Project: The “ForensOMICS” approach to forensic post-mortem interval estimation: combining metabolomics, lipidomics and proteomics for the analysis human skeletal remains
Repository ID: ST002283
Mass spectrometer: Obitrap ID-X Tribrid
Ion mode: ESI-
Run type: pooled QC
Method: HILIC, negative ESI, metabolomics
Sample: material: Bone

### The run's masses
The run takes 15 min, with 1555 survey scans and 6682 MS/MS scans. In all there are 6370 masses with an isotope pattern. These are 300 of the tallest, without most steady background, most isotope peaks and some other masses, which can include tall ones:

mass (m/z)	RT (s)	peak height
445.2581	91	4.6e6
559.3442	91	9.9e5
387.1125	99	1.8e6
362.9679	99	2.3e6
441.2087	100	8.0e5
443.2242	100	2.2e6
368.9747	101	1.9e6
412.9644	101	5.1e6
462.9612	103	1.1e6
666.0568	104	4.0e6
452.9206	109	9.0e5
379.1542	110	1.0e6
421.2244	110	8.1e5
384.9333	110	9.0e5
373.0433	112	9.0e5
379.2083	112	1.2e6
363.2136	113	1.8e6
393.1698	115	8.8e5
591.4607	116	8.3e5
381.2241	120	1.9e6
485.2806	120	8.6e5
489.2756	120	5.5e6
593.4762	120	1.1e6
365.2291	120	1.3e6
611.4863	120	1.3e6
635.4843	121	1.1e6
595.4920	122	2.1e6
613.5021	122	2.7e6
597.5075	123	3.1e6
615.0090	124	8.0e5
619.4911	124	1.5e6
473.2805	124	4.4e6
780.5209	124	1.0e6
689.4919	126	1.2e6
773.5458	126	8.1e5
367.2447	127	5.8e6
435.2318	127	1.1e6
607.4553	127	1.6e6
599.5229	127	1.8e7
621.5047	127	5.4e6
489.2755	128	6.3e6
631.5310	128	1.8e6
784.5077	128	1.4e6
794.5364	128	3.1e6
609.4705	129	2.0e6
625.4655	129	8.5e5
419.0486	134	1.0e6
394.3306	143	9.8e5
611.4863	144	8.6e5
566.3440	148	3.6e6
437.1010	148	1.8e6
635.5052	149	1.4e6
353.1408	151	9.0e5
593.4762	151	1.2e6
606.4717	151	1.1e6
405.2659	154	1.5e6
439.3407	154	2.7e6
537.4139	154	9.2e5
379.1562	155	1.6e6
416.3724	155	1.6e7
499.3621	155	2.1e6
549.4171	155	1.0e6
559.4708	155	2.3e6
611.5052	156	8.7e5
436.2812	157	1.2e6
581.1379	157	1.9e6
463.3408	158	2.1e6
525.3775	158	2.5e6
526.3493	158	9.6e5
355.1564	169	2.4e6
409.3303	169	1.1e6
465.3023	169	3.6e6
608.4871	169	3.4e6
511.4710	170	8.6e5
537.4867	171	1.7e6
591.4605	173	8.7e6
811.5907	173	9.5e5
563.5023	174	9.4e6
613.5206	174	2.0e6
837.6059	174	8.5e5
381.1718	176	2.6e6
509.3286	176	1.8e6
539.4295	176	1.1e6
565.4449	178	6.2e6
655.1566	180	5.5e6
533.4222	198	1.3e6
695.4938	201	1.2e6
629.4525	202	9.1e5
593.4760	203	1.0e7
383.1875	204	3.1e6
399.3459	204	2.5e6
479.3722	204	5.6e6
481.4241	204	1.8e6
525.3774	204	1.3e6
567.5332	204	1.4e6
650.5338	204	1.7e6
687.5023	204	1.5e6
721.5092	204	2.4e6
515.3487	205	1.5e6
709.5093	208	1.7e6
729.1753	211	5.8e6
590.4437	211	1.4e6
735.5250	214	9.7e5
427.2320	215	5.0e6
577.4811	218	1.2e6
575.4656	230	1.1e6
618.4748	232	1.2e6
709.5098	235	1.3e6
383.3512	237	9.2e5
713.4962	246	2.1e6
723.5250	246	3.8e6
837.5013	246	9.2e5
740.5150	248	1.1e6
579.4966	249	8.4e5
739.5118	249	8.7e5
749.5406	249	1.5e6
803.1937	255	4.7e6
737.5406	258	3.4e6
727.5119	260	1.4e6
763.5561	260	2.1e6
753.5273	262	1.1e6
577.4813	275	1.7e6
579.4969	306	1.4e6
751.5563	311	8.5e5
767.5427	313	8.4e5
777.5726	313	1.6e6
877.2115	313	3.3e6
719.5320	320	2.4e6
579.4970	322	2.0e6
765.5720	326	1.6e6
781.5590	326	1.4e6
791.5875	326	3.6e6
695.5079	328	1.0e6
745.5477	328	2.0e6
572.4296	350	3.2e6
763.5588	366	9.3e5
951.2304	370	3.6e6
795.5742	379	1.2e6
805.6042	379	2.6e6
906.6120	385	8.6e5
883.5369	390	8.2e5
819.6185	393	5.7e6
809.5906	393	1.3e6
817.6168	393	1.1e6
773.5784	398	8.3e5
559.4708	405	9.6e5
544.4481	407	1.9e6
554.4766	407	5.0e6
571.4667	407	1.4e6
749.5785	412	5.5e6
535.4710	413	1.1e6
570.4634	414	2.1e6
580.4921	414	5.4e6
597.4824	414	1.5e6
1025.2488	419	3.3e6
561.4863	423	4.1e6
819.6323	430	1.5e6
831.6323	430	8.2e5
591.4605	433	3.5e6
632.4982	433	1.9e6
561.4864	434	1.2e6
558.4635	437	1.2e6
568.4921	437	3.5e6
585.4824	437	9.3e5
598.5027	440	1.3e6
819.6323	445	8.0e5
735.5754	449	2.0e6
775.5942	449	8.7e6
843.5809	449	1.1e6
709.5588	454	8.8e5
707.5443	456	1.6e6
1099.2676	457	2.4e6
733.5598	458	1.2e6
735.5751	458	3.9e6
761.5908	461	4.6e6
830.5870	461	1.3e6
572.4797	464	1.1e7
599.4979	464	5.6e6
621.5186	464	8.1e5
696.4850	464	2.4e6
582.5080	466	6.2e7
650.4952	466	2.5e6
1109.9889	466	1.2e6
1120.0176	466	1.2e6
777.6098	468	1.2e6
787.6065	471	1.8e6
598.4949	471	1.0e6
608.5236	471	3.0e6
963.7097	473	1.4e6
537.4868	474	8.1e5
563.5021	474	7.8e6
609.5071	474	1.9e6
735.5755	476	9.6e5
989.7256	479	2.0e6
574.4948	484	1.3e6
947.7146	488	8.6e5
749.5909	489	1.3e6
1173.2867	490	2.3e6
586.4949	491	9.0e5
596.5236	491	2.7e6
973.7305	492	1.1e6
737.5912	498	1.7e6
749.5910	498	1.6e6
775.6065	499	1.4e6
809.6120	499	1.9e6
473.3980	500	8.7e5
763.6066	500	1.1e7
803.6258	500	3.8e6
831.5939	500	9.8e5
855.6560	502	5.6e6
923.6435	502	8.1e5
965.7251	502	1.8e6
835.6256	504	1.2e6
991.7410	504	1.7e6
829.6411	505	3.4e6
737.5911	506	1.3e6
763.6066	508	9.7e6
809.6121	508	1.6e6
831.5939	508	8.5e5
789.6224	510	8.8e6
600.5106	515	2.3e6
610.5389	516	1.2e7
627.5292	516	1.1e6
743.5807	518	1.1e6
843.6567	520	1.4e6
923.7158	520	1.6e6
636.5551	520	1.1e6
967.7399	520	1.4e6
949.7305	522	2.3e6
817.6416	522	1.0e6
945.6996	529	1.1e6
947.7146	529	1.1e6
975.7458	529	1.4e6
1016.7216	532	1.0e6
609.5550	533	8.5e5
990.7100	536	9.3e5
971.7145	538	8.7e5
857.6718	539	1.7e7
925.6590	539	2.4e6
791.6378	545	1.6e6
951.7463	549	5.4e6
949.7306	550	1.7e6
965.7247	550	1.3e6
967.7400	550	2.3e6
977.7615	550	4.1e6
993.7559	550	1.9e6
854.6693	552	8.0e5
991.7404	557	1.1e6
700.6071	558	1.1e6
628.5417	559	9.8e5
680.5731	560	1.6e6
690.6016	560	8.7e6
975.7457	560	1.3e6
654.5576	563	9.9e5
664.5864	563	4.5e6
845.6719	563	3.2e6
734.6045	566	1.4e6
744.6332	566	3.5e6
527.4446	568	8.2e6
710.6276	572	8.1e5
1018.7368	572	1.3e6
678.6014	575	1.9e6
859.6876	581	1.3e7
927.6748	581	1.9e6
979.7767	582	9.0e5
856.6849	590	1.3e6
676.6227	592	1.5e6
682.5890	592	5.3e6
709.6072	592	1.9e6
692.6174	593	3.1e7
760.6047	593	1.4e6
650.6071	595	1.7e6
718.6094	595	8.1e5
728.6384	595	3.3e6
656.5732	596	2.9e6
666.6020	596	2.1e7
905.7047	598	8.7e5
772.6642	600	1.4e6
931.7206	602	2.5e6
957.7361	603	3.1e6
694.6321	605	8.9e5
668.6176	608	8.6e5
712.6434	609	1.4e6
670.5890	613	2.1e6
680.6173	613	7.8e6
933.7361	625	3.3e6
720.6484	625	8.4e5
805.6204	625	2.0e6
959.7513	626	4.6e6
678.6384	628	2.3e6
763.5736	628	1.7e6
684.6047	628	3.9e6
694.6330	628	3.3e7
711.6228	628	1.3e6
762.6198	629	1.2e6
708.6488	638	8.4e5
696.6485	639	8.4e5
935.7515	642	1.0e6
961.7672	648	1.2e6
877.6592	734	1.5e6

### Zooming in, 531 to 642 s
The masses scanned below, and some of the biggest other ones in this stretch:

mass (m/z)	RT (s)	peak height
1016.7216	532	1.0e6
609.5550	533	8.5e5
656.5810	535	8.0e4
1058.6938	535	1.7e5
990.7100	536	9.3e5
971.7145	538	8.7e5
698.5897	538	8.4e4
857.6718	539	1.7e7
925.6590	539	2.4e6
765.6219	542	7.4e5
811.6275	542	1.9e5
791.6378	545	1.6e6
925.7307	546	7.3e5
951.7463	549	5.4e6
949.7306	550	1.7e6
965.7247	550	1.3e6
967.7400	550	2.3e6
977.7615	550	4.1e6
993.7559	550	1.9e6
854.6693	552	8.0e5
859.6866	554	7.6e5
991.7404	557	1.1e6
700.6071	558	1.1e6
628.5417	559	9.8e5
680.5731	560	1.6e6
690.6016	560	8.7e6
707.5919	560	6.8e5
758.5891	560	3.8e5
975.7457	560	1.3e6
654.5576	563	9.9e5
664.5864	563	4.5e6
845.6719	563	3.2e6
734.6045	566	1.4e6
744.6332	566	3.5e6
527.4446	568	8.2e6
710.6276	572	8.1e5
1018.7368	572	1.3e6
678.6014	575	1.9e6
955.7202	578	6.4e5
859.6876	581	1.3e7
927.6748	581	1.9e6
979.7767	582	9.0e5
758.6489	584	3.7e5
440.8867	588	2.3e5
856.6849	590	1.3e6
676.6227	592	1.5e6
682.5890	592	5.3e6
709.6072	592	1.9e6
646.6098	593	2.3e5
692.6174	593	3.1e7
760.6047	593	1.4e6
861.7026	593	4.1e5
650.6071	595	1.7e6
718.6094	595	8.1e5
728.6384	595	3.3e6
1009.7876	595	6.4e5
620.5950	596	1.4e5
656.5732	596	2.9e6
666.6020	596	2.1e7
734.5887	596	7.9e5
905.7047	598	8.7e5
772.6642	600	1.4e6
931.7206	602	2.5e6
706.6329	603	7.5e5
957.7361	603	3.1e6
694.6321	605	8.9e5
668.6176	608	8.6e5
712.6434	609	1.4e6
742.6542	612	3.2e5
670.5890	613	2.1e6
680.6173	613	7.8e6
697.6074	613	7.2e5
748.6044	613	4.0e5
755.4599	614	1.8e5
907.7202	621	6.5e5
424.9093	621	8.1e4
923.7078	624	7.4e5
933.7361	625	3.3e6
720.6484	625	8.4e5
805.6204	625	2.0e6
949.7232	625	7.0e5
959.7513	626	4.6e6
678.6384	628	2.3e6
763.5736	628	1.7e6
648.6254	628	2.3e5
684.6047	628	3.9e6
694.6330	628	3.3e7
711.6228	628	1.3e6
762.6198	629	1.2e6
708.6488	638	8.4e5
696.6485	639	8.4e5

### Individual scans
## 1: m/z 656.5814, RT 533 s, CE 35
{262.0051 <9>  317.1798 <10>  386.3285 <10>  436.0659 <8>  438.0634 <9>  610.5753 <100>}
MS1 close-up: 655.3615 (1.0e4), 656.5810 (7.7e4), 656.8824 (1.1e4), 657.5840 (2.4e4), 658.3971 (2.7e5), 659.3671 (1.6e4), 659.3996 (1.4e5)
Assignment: Tentative composition C39H78NO6-. Confidence 0.75.
Peaks: 386.3285 C22H44NO4-; 610.5753 C38H76NO4- (loss of CH2O2)

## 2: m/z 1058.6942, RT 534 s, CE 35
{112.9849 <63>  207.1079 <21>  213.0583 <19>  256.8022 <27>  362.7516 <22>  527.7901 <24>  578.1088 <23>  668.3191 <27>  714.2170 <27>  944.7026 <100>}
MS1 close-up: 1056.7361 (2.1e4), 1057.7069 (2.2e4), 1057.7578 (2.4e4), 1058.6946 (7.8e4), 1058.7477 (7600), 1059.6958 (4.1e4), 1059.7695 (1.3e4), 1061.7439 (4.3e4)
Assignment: Tentative composition C54H101NNaO17-. Another ion of the same compound would help confirm this. Confidence 0.62.
Peaks: 112.9849 C2H2NaO4-

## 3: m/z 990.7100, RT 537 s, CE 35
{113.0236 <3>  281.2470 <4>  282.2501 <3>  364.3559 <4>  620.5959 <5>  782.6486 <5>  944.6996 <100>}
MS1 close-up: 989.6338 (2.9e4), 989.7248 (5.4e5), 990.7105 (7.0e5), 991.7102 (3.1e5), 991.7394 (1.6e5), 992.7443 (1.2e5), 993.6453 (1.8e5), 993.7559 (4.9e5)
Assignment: C53H100NO15-; most likely C52H99NO13 as [M+HCOO]-. No structure assigned. This scan alone may not settle the call. Confidence 0.70.
Peaks: 620.5959 C40H78NO3-; 782.6486 C46H88NO8-; 944.6996 C52H98NO13- (loss of CH2O2)

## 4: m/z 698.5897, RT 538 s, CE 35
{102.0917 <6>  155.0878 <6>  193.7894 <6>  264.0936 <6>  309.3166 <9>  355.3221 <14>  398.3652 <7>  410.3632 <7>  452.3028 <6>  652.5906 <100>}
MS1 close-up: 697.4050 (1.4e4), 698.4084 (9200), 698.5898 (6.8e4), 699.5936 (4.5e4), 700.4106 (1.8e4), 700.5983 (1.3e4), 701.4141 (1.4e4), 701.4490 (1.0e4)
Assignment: C41H80NO7-; most likely C40H79NO5 as [M+HCOO]-. No structure assigned. Confidence 0.96.
Peaks: 102.0917 C5H12NO-; 309.3166 C21H41O-; 355.3221 C22H43O3-; 398.3652 C24H48NO3-; 410.3632 C25H48NO3-; 652.5906 C40H78NO5- (loss of CH2O2)

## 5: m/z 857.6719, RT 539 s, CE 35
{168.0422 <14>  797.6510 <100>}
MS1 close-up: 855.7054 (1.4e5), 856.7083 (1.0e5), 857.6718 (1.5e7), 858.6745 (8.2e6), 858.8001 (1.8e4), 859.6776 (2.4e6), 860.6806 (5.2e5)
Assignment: Lipid SM 42:2;O2 (C47H93N2O6P, [M+HCOO]-); chains and positions are not fixed. Confidence 1.00.
Peaks: 168.0422 C4H11NO4P-; 797.6510 C46H90N2O6P- (loss of C2H4O2)

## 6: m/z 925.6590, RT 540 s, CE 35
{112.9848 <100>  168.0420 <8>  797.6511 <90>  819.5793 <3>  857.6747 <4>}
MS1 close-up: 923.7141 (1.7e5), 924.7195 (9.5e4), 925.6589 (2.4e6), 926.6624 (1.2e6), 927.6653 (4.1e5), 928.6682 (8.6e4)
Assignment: Comes out with scan 5, and the two masses fit one molecule, C47H93N2O6P, as [M+HCOO]- there and [M+HCOO+HCOONa]- here. That would make the ion C49H95N2NaO10P-.
Peaks: 112.9848 C2H2NaO4-

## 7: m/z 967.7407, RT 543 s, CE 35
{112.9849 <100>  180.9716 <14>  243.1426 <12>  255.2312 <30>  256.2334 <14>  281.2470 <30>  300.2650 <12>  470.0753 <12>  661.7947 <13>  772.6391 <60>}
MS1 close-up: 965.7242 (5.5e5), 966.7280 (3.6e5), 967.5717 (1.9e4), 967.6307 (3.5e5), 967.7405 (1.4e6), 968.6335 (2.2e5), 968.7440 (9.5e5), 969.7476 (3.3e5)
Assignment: Tentative composition C63H99O7-. Another ion of the same compound would help confirm this. Much of the strong signal is not assigned to this ion.

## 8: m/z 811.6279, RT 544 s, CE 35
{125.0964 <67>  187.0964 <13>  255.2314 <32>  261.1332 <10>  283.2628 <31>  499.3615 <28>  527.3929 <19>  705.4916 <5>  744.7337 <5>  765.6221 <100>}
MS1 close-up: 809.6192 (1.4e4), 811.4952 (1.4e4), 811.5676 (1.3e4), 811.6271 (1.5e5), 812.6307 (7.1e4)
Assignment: Ion formula C47H87O10-; adduct and structure open. Confidence 0.99. Likely class: Glycerolipids.
Peaks: 125.0964 C8H13O-; 187.0964 C9H15O4-; 255.2314 C16H31O2-; 261.1332 C12H21O6-; 283.2628 C18H35O2-; 499.3615 C28H51O7-; 527.3929 C30H55O7-; 765.6221 C46H85O8- (loss of CH2O2)

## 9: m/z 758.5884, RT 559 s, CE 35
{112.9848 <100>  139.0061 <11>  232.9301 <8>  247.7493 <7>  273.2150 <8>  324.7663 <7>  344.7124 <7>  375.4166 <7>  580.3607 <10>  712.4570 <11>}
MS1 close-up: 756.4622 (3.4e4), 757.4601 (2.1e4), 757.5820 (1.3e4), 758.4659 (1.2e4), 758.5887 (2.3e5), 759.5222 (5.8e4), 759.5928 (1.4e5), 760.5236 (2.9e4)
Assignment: Ion formula C44H81NNaO7-; adduct and structure open. Another ion of the same compound would help confirm this. Confidence 0.98.
Peaks: 112.9848 C2H2NaO4-

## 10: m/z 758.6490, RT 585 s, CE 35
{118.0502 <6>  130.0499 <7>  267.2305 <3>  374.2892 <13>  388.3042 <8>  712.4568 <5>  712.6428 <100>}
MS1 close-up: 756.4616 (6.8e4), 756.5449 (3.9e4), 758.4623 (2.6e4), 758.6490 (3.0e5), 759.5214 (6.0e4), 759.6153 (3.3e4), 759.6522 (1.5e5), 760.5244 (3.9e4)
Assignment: Tentative composition C44H88NO8-. Confidence 0.78. Likely class: Sphingolipids.
Peaks: 118.0502 C4H8NO3-; 130.0499 C5H8NO3-; 374.2892 C20H40NO5-; 388.3042 C21H42NO5-; 712.6428 C43H86NO6- (loss of CH2O2)

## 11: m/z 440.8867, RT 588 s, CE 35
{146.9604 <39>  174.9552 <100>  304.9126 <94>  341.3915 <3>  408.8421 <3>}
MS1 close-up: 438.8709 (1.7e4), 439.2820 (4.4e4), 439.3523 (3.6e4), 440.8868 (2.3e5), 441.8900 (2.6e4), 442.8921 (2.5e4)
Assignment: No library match. Candidate ion formulas, none certain: C12H8BrCl2N2O7- 0.10.

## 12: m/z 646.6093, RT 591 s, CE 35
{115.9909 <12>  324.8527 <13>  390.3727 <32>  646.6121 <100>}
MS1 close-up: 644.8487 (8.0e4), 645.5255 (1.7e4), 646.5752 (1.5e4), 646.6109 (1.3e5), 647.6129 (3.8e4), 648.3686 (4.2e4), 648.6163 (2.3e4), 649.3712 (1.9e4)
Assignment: Tentatively the lipid Cer 42:2;O2 (C42H81NO3, [M-H]-). This scan alone may not settle the call. Confidence 0.66.
Peaks: 390.3727 C26H48NO-; 646.6121 precursor

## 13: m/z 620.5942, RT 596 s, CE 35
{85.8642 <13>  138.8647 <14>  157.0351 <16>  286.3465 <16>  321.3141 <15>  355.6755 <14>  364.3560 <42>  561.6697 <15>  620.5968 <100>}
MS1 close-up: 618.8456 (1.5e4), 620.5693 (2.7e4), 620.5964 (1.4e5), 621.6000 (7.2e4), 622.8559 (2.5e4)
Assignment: Tentatively the lipid Cer 40:1;O2 (C40H79NO3, [M-H]-).

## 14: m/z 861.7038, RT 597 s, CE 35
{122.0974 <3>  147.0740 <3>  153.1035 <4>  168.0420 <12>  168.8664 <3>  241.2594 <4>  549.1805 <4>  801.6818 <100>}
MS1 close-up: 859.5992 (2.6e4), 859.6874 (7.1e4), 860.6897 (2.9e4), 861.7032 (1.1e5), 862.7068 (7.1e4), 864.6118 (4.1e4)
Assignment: sphingomyelin; SM 42:0;O2; C47H97N2O6P; [M+HCOO]-.
Peaks: 168.0420 C4H11NO4P-; 801.6818 C46H94N2O6P- (loss of C2H4O2)

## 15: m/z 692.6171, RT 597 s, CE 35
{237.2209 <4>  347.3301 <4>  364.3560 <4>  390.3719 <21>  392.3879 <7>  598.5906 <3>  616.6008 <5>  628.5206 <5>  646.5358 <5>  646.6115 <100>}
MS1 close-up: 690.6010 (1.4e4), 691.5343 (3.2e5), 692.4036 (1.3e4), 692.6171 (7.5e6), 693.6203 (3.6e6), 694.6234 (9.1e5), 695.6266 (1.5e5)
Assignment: Appears at about the same time as scan 12, and together they fit one molecule, C42H81NO3, as [M-H]- there and [M+HCOO]- here. So this ion is probably C43H82NO5-.
Peaks: 237.2209 C16H29O-; 390.3719 C26H48NO-; 392.3879 C26H50NO-; 616.6008 C41H78NO2- (loss of C2H4O3); 646.6115 C42H80NO3- (loss of CH2O2)

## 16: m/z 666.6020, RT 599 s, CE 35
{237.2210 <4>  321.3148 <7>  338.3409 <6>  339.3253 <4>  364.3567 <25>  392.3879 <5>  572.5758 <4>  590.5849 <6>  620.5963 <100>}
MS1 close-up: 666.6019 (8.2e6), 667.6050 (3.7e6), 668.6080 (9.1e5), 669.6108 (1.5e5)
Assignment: Appears at about the same time as scan 13, and the two masses fit one molecule, C40H79NO3, as [M-H]- there and [M+HCOO]- here. So this ion is probably C41H80NO5-.
Peaks: 237.2210 C16H29O-; 321.3148 C22H41O-; 338.3409 C22H44NO-; 364.3567 C24H46NO-; 392.3879 C26H50NO-; 590.5849 C39H76NO2- (loss of C2H4O3); 620.5963 C40H78NO3- (loss of CH2O2)

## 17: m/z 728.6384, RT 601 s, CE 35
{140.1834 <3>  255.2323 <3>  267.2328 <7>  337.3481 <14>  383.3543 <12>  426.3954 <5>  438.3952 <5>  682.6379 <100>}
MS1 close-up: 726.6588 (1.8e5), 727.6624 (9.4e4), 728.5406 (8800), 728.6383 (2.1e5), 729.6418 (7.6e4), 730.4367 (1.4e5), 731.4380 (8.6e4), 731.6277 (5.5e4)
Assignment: Ion formula C43H86NO7-; adduct and structure open. Confidence 0.98.
Peaks: 267.2328 C17H31O2-; 337.3481 C23H45O-; 426.3954 C26H52NO3-; 438.3952 C27H52NO3-; 682.6379 C42H84NO5- (loss of CH2O2)

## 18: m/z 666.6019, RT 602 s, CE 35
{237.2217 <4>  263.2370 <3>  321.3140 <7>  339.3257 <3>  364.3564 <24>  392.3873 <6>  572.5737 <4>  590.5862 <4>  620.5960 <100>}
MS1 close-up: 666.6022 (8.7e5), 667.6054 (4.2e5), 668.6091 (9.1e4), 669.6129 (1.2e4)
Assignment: Appears at about the same time as scan 13, and the two masses fit one molecule, C40H79NO3, as [M-H]- there and [M+HCOO]- here. That would make the ion C41H80NO5-.
Peaks: 237.2217 C16H29O-; 321.3140 C22H41O-; 364.3564 C24H46NO-; 392.3873 C26H50NO-; 572.5737 C39H74NO- (loss of C2H6O4); 620.5960 C40H78NO3- (loss of CH2O2)

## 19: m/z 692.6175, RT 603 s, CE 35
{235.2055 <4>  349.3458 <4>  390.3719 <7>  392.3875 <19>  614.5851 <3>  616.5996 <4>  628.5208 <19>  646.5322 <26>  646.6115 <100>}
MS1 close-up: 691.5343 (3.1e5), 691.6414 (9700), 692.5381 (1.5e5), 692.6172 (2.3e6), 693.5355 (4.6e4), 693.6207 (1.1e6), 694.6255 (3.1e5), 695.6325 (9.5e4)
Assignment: Appears at about the same time as scan 12, and the two masses fit one molecule, C42H81NO3, as [M-H]- there and [M+HCOO]- here. The ion is then C43H82NO5-.
Peaks: 349.3458 C24H45O-; 390.3719 C26H48NO-; 392.3875 C26H50NO-; 646.6115 C42H80NO3- (loss of CH2O2)

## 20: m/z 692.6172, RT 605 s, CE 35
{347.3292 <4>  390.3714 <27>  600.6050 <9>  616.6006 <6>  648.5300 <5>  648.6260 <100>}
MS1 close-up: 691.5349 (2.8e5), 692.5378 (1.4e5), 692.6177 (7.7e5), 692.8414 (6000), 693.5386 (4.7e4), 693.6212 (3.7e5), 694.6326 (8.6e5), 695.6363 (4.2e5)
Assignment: This mass peaks at the same time as that of scan 12, and the two masses fit one molecule, C42H81NO3, as [M-H]- there and [M+HCOO]- here. That would make the ion C43H82NO5-.
Peaks: 347.3292 C24H43O-; 390.3714 C26H48NO-; 600.6050 C41H78NO- (loss of C2H4O4); 616.6006 C41H78NO2- (loss of C2H4O3); 648.6260 C42H82NO3- (loss of CO2)

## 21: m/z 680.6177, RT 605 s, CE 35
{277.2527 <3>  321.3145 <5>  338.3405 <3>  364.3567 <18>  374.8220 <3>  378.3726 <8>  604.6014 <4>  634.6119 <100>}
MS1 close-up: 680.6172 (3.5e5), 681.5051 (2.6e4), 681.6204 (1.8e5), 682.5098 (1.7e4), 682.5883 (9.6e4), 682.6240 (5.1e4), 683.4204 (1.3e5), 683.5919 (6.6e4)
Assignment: Ion formula C42H82NO5-; adduct and structure open. Confidence 1.00. Likely class: Sphingolipids.
Peaks: 321.3145 C22H41O-; 364.3567 C24H46NO-; 378.3726 C25H48NO-; 634.6119 C41H80NO3- (loss of CH2O2)

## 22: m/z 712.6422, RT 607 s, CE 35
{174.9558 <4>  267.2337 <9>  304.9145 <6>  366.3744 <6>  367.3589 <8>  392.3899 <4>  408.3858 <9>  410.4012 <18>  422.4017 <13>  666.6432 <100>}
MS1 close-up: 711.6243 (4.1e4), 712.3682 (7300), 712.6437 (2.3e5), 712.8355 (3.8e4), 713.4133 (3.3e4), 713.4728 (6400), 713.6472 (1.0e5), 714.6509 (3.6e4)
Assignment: C43H86NO6-; most likely C42H85NO4 as [M+HCOO]-. No structure assigned. Confidence 0.94.
Peaks: 267.2337 C17H31O2-; 366.3744 C24H48NO-; 367.3589 C24H47O2-; 392.3899 C26H50NO-; 408.3858 C26H50NO2-; 410.4012 C26H52NO2-; 422.4017 C27H52NO2-; 666.6432 C42H84NO4- (loss of CH2O2)

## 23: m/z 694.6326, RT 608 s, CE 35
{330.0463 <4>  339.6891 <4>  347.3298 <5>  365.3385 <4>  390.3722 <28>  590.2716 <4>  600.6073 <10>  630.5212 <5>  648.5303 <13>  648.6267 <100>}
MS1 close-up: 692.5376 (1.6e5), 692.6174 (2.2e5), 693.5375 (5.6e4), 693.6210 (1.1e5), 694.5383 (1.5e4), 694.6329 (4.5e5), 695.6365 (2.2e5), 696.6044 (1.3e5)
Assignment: Ion formula C43H84NO5-; adduct and structure open. Confidence 1.00.
Peaks: 347.3298 C24H43O-; 365.3385 C24H45O2-; 390.3722 C26H48NO-; 600.6073 C41H78NO- (loss of C2H6O4); 648.6267 C42H82NO3- (loss of CH2O2)

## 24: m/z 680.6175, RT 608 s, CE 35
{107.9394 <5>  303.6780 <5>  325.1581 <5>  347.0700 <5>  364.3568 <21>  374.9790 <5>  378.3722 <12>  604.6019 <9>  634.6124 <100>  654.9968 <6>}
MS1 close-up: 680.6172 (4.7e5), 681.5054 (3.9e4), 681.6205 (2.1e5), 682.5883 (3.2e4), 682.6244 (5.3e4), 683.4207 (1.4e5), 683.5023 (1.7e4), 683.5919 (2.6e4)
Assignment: Ion formula C42H82NO5-; adduct and structure open. Confidence 1.00.
Peaks: 364.3568 C24H46NO-; 378.3722 C25H48NO-; 604.6019 C40H78NO2- (loss of C2H4O3); 634.6124 C41H80NO3- (loss of CH2O2)

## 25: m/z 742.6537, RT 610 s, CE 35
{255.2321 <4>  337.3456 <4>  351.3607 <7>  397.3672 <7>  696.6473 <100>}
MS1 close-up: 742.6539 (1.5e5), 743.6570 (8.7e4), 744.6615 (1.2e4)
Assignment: Ion formula C44H88NO7-; adduct and structure open. Confidence 1.00.
Peaks: 337.3456 C23H45O-; 351.3607 C24H47O-; 397.3672 C25H49O3-; 696.6473 C43H86NO5- (loss of CH2O2)

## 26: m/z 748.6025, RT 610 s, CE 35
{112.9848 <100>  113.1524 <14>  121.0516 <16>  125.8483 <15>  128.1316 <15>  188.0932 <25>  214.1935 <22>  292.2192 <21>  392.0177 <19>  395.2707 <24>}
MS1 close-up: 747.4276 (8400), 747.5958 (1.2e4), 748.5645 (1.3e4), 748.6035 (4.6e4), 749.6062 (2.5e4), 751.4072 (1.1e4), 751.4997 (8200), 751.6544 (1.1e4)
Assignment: Elutes with scan 21, and together they fit one molecule, C41H81NO3, as [M+HCOO]- there and [M+HCOO+HCOONa]- here. The ion is then C43H83NNaO7-.
Peaks: 112.9848 C2H2NaO4-; 121.0516 C4H9O4-; 188.0932 C8H14NO4-

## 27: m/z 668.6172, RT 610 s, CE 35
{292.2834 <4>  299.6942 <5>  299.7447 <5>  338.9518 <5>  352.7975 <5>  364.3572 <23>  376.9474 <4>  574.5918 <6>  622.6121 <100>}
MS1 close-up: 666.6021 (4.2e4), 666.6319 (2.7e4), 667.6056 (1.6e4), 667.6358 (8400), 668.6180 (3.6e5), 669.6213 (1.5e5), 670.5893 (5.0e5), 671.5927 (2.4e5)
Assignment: Ion formula C41H82NO5-; adduct and structure open. Confidence 1.00.
Peaks: 364.3572 C24H46NO-; 574.5918 C39H76NO- (loss of C2H6O4); 622.6121 C40H80NO3- (loss of CH2O2)

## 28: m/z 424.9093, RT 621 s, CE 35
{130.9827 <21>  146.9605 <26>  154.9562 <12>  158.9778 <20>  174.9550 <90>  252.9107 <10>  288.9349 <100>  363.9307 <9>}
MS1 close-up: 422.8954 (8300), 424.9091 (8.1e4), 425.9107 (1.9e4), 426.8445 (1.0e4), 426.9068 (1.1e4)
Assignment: Reads as inorganic or metal-containing ion. Confidence 0.80.

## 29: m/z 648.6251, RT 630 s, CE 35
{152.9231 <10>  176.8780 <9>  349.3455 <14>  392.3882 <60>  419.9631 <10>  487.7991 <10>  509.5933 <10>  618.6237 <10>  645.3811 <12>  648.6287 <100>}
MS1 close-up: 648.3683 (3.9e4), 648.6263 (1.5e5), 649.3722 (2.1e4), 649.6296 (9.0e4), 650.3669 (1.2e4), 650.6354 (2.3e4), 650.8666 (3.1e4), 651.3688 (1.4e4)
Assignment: Tentatively the lipid Cer 42:1;O2 (C42H83NO3, [M-H]-). Confidence 0.56.
Peaks: 349.3455 C24H45O-; 392.3882 C26H50NO-; 648.6287 precursor

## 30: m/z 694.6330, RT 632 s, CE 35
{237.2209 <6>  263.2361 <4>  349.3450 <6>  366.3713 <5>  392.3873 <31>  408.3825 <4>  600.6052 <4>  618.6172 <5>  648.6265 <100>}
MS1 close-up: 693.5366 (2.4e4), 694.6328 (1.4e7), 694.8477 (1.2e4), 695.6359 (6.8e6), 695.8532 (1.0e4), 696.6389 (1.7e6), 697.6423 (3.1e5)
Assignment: Appears at about the same time as scan 29, and together they fit one molecule, C42H83NO3, as [M-H]- there and [M+HCOO]- here. So this ion is probably C43H84NO5-.
Peaks: 237.2209 C16H29O-; 349.3450 C24H45O-; 366.3713 C24H48NO-; 392.3873 C26H50NO-; 618.6172 C41H80NO2- (loss of C2H4O3); 648.6265 C42H82NO3- (loss of CH2O2)

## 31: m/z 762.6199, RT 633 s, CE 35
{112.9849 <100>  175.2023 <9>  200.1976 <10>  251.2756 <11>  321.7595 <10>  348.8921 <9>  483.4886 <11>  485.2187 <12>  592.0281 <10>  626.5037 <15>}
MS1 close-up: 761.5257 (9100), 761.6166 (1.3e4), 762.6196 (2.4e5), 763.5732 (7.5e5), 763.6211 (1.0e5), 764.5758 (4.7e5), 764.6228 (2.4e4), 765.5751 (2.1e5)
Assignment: Elutes with scan 29, and the two masses fit one molecule, C42H83NO3, as [M-H]- there and [M+CF3COO]- here. From this scan alone: Ion formula C44H85NNaO7-; adduct and structure open. Another ion of the same compound would help confirm this. Confidence 0.98.
Peaks: 112.9849 C2H2NaO4-; 251.2756 C18H35-; 626.5037 C36H68NO7- (loss of C8H17Na)

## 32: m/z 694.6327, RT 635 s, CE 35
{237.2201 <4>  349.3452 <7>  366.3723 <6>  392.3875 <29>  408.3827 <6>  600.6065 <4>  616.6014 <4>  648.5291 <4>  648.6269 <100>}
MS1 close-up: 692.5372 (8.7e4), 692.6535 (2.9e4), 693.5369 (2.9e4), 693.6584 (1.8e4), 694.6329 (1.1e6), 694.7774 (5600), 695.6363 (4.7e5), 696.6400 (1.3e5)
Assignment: Comes out with scan 29, and the two masses fit one molecule, C42H83NO3, as [M-H]- there and [M+HCOO]- here. The ion is then C43H84NO5-.
Peaks: 349.3452 C24H45O-; 366.3723 C24H48NO-; 392.3875 C26H50NO-; 408.3827 C26H50NO2-; 616.6014 C41H78NO2- (loss of C2H6O3); 648.6269 C42H82NO3- (loss of CH2O2)

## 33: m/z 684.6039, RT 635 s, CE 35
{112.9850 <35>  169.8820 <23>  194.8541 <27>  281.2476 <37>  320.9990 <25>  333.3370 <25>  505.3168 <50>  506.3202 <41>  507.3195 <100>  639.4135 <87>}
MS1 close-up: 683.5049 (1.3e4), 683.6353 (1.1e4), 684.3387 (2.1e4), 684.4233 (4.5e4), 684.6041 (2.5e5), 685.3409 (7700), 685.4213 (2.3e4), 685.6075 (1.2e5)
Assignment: Elutes with scan 29, and together they fit one molecule, C42H83NO3, as [M-H]- there and [M+Cl]- here. The ion is then C42H83ClNO3-.

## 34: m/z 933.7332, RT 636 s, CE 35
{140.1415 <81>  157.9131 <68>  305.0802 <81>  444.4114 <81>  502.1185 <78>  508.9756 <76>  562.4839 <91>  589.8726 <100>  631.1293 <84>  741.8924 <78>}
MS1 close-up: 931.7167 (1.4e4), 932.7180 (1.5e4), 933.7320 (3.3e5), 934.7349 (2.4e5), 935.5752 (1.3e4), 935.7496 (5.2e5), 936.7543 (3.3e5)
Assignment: Tentative composition C56H101O10-. This scan alone may not settle the call. Much of the strong signal is not assigned to this ion.

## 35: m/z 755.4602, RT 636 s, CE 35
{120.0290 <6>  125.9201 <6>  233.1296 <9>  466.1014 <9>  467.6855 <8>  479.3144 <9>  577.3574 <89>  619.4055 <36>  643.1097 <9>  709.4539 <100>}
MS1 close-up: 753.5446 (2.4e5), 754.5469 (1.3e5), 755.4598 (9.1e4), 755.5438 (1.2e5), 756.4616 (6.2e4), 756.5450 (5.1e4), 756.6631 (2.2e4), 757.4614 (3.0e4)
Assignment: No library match. Candidate ion formulas, none certain: C46H63N2O7- 0.14. Losses from the precursor: CH2O2 to 709.4539. The spectrum may be mixed.

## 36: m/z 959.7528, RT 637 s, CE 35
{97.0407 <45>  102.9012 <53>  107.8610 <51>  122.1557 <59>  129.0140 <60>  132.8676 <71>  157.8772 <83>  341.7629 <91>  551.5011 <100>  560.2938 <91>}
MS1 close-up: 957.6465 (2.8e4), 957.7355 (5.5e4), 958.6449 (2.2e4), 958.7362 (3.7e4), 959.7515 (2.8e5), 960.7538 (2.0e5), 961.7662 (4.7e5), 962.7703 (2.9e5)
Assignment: Tentative composition C56H102F3O8-. Another ion of the same compound would help confirm this. Much of the strong signal is not assigned to this ion.

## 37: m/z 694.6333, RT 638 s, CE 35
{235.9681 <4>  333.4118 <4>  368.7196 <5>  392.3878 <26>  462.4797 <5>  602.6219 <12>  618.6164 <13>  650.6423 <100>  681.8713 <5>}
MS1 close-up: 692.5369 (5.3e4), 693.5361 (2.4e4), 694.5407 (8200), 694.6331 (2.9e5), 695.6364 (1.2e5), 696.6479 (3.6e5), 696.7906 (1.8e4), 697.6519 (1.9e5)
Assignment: Appears at about the same time as scan 29, and together they fit one molecule, C42H83NO3, as [M-H]- there and [M+HCOO]- here. The ion is then C43H84NO5-.
Peaks: 392.3878 C26H50NO-; 602.6219 C41H80NO- (loss of C2H4O4); 618.6164 C41H80NO2- (loss of C2H4O3); 650.6423 C42H84NO3- (loss of CO2)

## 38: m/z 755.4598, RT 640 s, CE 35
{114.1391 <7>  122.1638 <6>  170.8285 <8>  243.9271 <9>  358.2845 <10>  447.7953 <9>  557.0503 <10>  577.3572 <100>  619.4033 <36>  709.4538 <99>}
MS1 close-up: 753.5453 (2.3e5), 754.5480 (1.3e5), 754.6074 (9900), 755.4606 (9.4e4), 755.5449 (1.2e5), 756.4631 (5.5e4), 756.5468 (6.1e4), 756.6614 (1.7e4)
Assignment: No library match. Candidate ion formulas, none certain: C37H73O11P2- 0.19. Losses from the precursor: CH2O2 to 709.4538. The spectrum may be mixed.

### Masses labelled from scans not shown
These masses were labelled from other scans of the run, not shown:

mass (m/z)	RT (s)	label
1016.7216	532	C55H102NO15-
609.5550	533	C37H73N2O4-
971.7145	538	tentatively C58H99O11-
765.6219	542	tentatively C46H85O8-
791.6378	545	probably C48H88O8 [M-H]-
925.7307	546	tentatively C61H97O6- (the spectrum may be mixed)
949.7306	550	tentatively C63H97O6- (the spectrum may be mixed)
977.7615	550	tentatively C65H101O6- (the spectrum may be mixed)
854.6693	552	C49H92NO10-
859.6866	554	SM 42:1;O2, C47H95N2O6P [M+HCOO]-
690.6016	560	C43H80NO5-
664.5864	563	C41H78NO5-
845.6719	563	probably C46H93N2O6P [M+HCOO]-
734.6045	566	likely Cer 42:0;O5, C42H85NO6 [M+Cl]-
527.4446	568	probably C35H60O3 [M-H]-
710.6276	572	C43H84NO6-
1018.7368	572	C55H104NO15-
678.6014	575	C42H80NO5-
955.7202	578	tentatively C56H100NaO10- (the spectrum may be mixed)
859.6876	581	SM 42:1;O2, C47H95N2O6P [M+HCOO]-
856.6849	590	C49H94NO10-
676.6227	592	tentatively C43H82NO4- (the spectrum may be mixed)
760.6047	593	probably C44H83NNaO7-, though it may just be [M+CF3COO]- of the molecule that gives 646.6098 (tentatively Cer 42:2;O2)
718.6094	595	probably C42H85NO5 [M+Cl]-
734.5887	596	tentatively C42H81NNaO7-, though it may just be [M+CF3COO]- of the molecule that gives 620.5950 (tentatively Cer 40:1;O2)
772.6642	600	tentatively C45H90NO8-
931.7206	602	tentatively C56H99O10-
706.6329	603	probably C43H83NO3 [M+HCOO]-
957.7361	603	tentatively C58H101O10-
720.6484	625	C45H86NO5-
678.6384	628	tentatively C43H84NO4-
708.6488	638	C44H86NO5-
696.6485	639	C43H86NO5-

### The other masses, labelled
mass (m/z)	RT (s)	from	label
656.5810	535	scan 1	tentatively C39H78NO6-
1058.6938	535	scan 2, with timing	probably [M+HCOO+HCOONa]- of the molecule that gives 990.7100 (C52H99NO13)
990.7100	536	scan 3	probably C52H99NO13 [M+HCOO]-
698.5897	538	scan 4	probably C40H79NO5 [M+HCOO]-
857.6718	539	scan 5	SM 42:2;O2, C47H93N2O6P [M+HCOO]-
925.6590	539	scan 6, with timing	probably [M+HCOO+HCOONa]- of the molecule that gives 857.6718 (SM 42:2;O2)
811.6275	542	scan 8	C47H87O10-
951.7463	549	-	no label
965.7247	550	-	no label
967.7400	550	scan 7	tentatively C63H99O7- (the spectrum may be mixed)
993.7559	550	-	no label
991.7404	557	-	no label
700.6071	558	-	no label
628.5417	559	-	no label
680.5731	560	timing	probably [M+Cl]- of the molecule that gives 690.6016 (C42H79NO3)
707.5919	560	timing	probably [M+NO3]- of the molecule that gives 690.6016 (C42H79NO3)
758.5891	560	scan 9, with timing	probably [M+HCOO+HCOONa]- of the molecule that gives 690.6016 (C42H79NO3)
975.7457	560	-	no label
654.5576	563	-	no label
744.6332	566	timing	probably [M+HCOO]- of the molecule that gives 734.6045 (likely Cer 42:0;O5)
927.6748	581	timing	probably [M+HCOO+HCOONa]- of the molecule that gives 859.6876 (SM 42:1;O2)
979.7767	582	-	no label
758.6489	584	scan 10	tentatively C44H88NO8-
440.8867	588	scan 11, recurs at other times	no label (perhaps background, or a peak's tail)
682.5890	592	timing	probably [M+Cl]- of the molecule that gives 646.6098 (tentatively Cer 42:2;O2)
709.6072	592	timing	probably [M+NO3]- of the molecule that gives 646.6098 (tentatively Cer 42:2;O2)
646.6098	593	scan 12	tentatively Cer 42:2;O2, C42H81NO3 [M-H]-
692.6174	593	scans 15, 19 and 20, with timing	probably [M+HCOO]- of the molecule that gives 646.6098 (tentatively Cer 42:2;O2)
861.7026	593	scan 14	SM 42:0;O2, C47H97N2O6P [M+HCOO]-
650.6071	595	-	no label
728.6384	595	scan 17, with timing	probably [M+HCOO]- of the molecule that gives 718.6094 (C42H85NO5)
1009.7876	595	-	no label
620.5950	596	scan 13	tentatively Cer 40:1;O2, C40H79NO3 [M-H]-
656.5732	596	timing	probably [M+Cl]- of the molecule that gives 620.5950 (tentatively Cer 40:1;O2)
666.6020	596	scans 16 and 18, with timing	probably [M+HCOO]- of the molecule that gives 620.5950 (tentatively Cer 40:1;O2)
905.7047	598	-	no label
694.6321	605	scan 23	C43H84NO5-
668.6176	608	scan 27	C41H82NO5-
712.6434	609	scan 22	probably C42H85NO4 [M+HCOO]-
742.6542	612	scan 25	C44H88NO7-
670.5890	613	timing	probably [M+Cl]- of the molecule that gives 680.6173 (C41H81NO3)
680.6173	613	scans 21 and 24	C42H82NO5-, which with 670.5890, 697.6074 and 748.6044 fits [M+HCOO]- of C41H81NO3
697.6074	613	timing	probably [M+NO3]- of the molecule that gives 680.6173 (C41H81NO3)
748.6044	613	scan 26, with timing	probably [M+HCOO+HCOONa]- of the molecule that gives 680.6173 (C41H81NO3)
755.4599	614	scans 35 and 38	no label
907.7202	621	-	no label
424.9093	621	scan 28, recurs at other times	probably an inorganic or metal-containing ion (perhaps background, or a peak's tail)
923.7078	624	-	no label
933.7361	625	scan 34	tentatively C56H101O10- (the spectrum may be mixed)
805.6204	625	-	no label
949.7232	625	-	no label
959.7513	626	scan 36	tentatively C56H102F3O8- (the spectrum may be mixed)
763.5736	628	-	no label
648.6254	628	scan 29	tentatively Cer 42:1;O2, C42H83NO3 [M-H]-
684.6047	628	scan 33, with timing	probably [M+Cl]- of the molecule that gives 648.6254 (tentatively Cer 42:1;O2)
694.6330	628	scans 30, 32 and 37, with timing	probably [M+HCOO]- of the molecule that gives 648.6254 (tentatively Cer 42:1;O2)
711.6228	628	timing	probably [M+NO3]- of the molecule that gives 648.6254 (tentatively Cer 42:1;O2)
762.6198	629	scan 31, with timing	probably C44H85NNaO7-, though it may just be [M+CF3COO]- of the molecule that gives 648.6254 (tentatively Cer 42:1;O2)

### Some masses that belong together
- At 536 s, 2 masses probably come from one molecule, C52H99NO13: 990.7100 [M+HCOO]- and 1058.6938 [M+HCOO+HCOONa]-.
- At 539 s, 2 masses probably come from one molecule, SM 42:2;O2 (C47H93N2O6P): 857.6718 [M+HCOO]- and 925.6590 [M+HCOO+HCOONa]-.
- At 560 s, 4 masses probably come from one molecule, C42H79NO3: 690.6016 [M+HCOO]-, 680.5731 [M+Cl]-, 707.5919 [M+NO3]- and 758.5891 [M+HCOO+HCOONa]-.
- At 566 s, 2 masses probably come from one molecule, likely Cer 42:0;O5 (C42H85NO6): 734.6045 [M+Cl]- and 744.6332 [M+HCOO]-.
- At 581 s, 2 masses probably come from one molecule, SM 42:1;O2 (C47H95N2O6P): 859.6876 [M+HCOO]- and 927.6748 [M+HCOO+HCOONa]-.
- At 593 s, 4 masses probably come from one molecule, tentatively Cer 42:2;O2 (C42H81NO3): 646.6098 [M-H]-, 692.6174 [M+HCOO]-, 682.5890 [M+Cl]- and 709.6072 [M+NO3]-.
- At 595 s, 2 masses probably come from one molecule, C42H85NO5: 718.6094 [M+Cl]- and 728.6384 [M+HCOO]-.
- At 596 s, 3 masses probably come from one molecule, tentatively Cer 40:1;O2 (C40H79NO3): 620.5950 [M-H]-, 666.6020 [M+HCOO]- and 656.5732 [M+Cl]-.
- At 613 s, 4 masses probably come from one molecule, C41H81NO3: 680.6173 [M+HCOO]-, 670.5890 [M+Cl]-, 697.6074 [M+NO3]- and 748.6044 [M+HCOO+HCOONa]-.
- At 628 s, 4 masses probably come from one molecule, tentatively Cer 42:1;O2 (C42H83NO3): 648.6254 [M-H]-, 694.6330 [M+HCOO]-, 684.6047 [M+Cl]- and 711.6228 [M+NO3]-.